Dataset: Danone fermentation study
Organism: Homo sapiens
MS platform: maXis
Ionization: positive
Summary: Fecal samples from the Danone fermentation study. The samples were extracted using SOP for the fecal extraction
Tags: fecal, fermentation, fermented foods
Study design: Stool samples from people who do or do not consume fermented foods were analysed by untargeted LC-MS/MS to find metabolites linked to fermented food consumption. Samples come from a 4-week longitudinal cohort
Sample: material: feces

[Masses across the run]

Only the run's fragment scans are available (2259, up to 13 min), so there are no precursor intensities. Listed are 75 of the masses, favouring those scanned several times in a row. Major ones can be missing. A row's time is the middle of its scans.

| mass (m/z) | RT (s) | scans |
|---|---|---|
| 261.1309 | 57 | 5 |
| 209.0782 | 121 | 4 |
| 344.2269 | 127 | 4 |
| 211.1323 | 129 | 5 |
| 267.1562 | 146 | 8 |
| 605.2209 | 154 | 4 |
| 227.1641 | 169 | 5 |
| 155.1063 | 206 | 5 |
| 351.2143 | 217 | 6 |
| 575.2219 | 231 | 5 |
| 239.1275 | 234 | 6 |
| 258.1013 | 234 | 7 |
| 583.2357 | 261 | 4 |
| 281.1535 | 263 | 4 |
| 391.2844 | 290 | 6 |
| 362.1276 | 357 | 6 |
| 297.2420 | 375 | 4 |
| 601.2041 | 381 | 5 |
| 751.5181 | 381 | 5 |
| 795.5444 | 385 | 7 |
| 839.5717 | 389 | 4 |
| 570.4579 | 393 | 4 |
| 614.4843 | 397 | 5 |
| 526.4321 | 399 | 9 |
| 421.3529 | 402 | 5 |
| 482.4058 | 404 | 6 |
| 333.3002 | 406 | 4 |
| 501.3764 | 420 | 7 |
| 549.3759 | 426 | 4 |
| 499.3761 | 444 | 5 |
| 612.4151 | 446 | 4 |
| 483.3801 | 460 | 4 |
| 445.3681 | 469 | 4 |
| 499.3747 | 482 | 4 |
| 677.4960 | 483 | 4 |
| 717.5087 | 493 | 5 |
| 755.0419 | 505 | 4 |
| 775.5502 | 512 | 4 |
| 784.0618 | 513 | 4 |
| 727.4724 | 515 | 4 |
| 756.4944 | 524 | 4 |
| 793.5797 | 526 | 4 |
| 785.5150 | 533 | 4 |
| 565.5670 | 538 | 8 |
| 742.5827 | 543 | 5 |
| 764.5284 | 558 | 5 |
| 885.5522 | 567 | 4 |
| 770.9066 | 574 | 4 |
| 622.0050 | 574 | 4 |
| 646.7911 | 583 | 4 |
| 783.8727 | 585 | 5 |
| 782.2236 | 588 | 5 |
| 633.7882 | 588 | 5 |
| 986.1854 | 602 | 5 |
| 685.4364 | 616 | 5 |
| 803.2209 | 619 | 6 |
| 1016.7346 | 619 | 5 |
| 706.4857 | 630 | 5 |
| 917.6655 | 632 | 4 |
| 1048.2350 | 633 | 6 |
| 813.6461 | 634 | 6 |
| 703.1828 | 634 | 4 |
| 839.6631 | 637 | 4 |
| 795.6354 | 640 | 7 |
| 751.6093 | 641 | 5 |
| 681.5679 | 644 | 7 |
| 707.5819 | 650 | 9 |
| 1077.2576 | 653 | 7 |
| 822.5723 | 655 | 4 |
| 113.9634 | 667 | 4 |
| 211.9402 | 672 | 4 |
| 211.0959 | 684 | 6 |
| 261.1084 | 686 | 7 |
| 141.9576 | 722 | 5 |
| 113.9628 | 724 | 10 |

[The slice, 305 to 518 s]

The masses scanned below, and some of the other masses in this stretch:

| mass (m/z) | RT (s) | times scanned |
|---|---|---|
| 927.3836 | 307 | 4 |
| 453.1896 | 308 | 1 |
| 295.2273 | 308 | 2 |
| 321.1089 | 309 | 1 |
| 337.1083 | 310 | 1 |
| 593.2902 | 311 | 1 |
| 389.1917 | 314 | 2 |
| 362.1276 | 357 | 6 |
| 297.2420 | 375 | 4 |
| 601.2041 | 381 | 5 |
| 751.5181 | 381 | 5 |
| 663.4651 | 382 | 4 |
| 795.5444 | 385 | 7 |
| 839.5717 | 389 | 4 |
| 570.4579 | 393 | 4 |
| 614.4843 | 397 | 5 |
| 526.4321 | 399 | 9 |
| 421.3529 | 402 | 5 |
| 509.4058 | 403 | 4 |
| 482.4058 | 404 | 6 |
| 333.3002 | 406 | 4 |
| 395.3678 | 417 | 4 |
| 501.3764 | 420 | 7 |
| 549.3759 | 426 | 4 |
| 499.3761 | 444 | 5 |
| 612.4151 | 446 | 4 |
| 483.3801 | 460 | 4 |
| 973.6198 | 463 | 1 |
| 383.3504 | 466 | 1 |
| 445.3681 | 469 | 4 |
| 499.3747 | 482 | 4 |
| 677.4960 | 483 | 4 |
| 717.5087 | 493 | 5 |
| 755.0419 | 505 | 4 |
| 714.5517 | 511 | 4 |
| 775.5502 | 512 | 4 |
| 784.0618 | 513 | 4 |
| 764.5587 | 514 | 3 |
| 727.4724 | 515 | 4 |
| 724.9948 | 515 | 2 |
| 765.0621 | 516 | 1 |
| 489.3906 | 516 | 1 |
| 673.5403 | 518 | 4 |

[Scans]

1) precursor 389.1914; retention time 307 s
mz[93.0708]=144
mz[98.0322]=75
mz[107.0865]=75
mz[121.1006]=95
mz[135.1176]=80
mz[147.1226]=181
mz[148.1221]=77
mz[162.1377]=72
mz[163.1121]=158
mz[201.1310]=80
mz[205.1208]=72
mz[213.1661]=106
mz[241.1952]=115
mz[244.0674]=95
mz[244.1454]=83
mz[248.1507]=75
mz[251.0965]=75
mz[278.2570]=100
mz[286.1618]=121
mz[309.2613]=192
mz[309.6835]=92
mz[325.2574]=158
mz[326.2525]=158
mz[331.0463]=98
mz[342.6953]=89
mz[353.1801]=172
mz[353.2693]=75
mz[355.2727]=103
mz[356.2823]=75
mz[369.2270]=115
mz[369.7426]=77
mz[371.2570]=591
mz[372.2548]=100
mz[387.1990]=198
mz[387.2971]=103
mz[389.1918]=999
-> Ion formula C20H30NaO6+; adduct and structure open. This scan alone may not settle the call. Much of the strong signal is not assigned to this ion.

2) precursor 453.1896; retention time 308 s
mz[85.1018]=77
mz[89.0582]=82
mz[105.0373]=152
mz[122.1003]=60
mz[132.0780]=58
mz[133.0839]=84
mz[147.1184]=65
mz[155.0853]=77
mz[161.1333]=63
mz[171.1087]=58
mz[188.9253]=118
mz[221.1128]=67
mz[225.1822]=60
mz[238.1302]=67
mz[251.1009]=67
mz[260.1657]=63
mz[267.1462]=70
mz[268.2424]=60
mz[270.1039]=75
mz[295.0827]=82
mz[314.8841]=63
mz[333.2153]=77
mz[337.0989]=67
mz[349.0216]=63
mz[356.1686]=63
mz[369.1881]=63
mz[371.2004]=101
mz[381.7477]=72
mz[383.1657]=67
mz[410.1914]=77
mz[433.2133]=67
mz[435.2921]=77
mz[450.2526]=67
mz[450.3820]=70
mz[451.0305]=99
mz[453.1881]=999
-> Tentative composition C24H30NaO7+. This ion alone may not settle the call.

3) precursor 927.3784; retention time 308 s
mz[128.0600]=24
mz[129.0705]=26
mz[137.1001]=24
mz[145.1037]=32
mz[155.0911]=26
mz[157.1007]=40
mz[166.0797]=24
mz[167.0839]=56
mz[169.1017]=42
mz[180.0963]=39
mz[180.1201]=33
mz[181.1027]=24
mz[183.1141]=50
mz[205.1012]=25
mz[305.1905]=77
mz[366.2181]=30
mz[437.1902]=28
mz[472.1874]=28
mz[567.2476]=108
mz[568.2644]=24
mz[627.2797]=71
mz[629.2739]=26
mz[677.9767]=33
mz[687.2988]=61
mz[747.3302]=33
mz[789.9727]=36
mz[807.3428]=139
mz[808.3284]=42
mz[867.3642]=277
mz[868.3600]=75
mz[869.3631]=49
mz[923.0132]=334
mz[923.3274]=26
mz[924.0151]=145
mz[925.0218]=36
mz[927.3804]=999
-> By mass alone: 169.1017 C13H13+, 157.1007 C12H13+, 129.0705 C10H9+. No formula scored well. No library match.

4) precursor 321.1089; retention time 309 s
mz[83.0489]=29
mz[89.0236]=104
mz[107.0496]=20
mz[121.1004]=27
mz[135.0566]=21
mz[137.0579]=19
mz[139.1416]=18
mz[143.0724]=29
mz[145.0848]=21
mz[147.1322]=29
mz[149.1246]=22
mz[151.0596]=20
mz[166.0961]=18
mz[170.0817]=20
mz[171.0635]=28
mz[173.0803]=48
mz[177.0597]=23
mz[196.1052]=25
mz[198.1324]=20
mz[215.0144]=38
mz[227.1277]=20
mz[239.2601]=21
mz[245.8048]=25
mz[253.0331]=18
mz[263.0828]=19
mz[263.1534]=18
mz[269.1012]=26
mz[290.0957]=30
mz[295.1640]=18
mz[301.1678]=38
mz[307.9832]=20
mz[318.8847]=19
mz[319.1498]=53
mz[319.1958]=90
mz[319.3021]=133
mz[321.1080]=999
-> Tentative composition C18H18NaO4+. This scan alone may not settle the call.

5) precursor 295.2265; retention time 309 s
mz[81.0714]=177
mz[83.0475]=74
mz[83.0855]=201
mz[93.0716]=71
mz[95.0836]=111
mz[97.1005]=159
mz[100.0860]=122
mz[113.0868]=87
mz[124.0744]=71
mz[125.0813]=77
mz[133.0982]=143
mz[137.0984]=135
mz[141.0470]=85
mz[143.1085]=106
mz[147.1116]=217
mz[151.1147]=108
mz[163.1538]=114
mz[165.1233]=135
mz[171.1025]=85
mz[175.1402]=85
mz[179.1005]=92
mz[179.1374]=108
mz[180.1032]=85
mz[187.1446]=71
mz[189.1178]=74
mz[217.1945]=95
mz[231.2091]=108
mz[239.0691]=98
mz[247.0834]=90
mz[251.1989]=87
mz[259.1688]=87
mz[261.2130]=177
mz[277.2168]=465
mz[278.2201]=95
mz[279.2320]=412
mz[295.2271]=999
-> Ion formula C18H31O3+; adduct and structure open.

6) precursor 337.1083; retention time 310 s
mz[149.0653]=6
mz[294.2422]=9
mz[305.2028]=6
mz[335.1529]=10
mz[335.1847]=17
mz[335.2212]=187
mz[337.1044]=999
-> Tentative composition C20H17O5+. May be an in-source fragment.

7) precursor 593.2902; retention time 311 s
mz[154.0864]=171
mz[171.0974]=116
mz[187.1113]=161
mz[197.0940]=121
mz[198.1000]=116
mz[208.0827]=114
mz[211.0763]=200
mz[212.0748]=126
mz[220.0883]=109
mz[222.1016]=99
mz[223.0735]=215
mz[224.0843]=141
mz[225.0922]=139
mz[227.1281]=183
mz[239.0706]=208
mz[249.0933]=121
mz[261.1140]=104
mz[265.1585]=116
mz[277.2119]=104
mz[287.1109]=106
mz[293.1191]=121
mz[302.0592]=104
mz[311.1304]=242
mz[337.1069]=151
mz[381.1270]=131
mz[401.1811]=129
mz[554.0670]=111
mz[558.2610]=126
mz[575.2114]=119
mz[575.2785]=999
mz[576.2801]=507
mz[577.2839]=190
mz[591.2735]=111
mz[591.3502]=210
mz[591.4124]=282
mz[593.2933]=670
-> Mass differences fit H2O to 575.2785. By mass alone: 154.0864 C8H12NO2+. No formula scored well. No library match.

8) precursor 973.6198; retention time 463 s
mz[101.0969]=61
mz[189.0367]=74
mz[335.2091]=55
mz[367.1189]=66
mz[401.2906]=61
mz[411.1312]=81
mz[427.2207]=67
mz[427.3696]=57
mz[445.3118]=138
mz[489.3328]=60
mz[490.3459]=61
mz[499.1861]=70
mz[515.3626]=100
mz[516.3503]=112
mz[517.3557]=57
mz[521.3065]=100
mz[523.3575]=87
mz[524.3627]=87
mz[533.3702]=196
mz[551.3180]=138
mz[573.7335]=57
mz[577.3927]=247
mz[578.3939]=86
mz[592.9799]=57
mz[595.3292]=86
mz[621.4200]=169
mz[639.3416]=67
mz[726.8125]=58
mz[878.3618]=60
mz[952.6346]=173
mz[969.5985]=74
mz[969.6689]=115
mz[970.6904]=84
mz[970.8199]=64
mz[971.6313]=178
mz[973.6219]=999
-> By mass alone: 101.0969 C6H13O+. No formula scored well. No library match.

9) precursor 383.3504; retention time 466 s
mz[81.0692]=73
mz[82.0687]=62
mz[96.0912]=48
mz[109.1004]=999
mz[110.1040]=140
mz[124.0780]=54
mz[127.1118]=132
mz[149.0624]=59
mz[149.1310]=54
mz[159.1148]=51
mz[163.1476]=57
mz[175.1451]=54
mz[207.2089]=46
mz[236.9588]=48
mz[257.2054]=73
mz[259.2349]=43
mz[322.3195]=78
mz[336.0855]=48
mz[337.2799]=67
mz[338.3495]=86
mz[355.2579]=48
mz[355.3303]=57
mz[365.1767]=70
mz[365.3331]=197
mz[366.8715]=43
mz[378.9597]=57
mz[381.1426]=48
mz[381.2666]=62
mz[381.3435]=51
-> Ion formula C24H47O3+; adduct and structure open. This scan alone may not settle the call. (p = 0.96).
Peak assignments:
163.1476 C12H19+
127.1118 C8H15O+
109.1004 C8H13+
81.0692 C6H9+

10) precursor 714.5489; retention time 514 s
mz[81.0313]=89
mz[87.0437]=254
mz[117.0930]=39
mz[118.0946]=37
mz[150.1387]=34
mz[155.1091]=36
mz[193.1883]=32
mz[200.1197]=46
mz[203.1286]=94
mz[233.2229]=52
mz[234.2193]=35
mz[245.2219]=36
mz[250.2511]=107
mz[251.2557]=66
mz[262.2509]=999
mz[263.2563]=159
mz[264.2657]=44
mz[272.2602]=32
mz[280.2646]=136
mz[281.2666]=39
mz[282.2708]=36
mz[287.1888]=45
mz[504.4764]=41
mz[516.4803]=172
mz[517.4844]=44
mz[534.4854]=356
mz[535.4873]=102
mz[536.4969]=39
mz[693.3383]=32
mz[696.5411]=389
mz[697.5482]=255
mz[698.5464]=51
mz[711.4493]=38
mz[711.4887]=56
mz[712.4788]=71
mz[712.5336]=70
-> Ion formula C40H76NO9+; adduct and structure open.

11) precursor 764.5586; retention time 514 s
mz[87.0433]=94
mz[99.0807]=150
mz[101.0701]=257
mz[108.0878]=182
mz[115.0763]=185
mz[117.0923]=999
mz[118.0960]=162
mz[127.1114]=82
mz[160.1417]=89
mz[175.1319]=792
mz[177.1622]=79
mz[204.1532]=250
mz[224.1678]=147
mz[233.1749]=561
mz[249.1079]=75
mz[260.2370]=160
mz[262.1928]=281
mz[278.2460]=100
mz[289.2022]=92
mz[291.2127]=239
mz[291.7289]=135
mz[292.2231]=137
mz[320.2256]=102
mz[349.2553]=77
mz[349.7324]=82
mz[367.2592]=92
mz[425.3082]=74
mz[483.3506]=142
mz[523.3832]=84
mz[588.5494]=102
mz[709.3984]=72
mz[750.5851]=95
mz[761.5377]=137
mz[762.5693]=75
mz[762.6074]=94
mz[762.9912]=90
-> Tentative composition C44H79NO7P+. This scan alone may not settle the call.

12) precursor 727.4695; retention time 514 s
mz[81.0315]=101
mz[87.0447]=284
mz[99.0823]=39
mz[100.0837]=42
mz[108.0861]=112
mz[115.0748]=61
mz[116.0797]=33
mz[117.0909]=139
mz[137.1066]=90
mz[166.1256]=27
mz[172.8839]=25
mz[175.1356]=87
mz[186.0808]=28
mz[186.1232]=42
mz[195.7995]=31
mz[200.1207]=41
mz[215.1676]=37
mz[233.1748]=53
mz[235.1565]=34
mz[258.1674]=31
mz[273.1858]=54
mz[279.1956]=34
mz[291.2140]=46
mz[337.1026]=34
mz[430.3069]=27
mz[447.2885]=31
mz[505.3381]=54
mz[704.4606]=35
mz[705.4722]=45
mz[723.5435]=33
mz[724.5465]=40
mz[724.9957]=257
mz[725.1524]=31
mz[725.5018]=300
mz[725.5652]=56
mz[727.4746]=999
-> By mass alone: 137.1066 C8H13N2+, 87.0447 C4H7O2+. No formula scored well. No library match.

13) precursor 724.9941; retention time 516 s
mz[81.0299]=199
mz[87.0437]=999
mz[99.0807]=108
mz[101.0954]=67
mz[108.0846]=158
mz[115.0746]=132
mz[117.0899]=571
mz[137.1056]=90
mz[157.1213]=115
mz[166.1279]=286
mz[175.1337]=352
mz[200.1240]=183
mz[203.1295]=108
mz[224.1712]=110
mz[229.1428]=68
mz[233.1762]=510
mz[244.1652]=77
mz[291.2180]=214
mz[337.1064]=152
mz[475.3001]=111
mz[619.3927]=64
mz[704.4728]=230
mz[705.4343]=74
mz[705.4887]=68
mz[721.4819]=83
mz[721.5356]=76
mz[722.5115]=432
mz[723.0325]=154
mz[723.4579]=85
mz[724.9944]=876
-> By mass alone: 99.0807 C6H11O+, 87.0437 C4H7O2+. No formula scored well. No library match.

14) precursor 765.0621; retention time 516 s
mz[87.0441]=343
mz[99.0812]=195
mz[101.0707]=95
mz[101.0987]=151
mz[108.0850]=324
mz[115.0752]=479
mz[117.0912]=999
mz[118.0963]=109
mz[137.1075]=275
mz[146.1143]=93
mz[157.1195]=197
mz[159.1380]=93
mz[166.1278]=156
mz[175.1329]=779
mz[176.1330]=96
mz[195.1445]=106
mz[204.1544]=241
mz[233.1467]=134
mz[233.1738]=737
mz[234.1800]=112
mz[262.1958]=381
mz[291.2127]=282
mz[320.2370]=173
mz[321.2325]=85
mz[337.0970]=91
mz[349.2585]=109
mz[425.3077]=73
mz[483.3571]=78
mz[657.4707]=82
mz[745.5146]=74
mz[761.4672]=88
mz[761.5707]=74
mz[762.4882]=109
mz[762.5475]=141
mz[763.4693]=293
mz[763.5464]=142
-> By mass alone: 159.1380 C9H19O2+, 137.1075 C8H13N2+, 117.0912 C6H13O2+, 101.0707 C4H9N2O+, 99.0812 C6H11O+, 87.0441 C4H7O2+. No formula scored well. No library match.

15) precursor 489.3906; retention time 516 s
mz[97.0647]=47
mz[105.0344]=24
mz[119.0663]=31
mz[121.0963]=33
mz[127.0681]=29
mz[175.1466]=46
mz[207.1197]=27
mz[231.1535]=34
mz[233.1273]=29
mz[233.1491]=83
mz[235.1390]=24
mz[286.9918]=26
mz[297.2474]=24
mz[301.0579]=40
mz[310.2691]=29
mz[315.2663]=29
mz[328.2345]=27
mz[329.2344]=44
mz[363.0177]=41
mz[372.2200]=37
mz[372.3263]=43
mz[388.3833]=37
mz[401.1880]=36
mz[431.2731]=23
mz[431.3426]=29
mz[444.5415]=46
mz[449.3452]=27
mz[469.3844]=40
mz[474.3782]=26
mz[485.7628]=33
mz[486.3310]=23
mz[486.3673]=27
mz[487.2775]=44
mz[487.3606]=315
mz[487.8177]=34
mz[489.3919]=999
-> Mass differences fit HF to 469.3844. By mass alone: 121.0963 C4H13N2O2+, 97.0647 C6H9O+. No formula scored well. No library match.

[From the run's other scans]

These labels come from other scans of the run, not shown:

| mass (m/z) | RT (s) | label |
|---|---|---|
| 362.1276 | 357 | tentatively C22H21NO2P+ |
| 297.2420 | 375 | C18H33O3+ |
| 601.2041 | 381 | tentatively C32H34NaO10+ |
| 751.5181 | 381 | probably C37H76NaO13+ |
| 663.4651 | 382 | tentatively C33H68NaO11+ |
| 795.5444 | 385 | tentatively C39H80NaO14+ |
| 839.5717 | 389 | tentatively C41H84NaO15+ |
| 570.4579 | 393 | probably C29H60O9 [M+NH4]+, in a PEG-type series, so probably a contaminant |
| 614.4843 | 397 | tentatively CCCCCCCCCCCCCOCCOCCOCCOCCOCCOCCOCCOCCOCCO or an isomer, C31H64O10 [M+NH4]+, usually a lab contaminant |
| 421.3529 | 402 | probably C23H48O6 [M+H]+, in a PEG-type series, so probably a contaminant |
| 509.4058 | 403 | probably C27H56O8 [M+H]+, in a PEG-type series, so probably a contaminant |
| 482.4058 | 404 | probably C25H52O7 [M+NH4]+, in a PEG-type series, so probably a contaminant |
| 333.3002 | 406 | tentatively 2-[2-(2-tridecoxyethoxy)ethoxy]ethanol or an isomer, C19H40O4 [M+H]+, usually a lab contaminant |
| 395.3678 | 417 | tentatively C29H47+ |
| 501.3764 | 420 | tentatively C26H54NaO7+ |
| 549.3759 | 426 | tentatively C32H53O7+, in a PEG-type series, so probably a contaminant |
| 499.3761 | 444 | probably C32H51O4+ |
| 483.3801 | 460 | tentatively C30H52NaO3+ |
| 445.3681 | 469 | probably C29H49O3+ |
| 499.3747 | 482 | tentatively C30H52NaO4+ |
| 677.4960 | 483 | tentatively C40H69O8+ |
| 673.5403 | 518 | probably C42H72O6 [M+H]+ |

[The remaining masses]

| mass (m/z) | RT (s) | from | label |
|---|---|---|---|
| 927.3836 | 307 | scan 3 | no label |
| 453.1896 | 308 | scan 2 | tentatively C24H30NaO7+ |
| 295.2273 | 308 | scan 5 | probably C18H31O3+ |
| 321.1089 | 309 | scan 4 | tentatively C18H18NaO4+ |
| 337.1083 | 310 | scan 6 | tentatively C20H17O5+ |
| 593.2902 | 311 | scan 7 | no label |
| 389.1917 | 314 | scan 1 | probably C20H30NaO6+ (the spectrum may be mixed) |
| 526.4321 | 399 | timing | probably [M+NH4]+ of the molecule that gives 509.4058 (C27H56O8), in a PEG-type series, so probably a contaminant |
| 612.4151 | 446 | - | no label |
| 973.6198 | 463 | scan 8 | no label |
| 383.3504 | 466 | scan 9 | probably C24H47O3+ |
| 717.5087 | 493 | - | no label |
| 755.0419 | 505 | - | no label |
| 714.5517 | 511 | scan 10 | probably C40H76NO9+ |
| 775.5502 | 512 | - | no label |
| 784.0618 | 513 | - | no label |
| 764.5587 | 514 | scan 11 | tentatively C44H79NO7P+ |
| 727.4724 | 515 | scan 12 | no label |
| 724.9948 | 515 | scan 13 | no label |
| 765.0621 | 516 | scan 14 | no label |
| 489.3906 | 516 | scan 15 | no label |

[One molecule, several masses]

- At 403 s, 2 masses probably come from one molecule, C27H56O8, in a PEG-type series, so probably a contaminant: 509.4058 [M+H]+ and 526.4321 [M+NH4]+.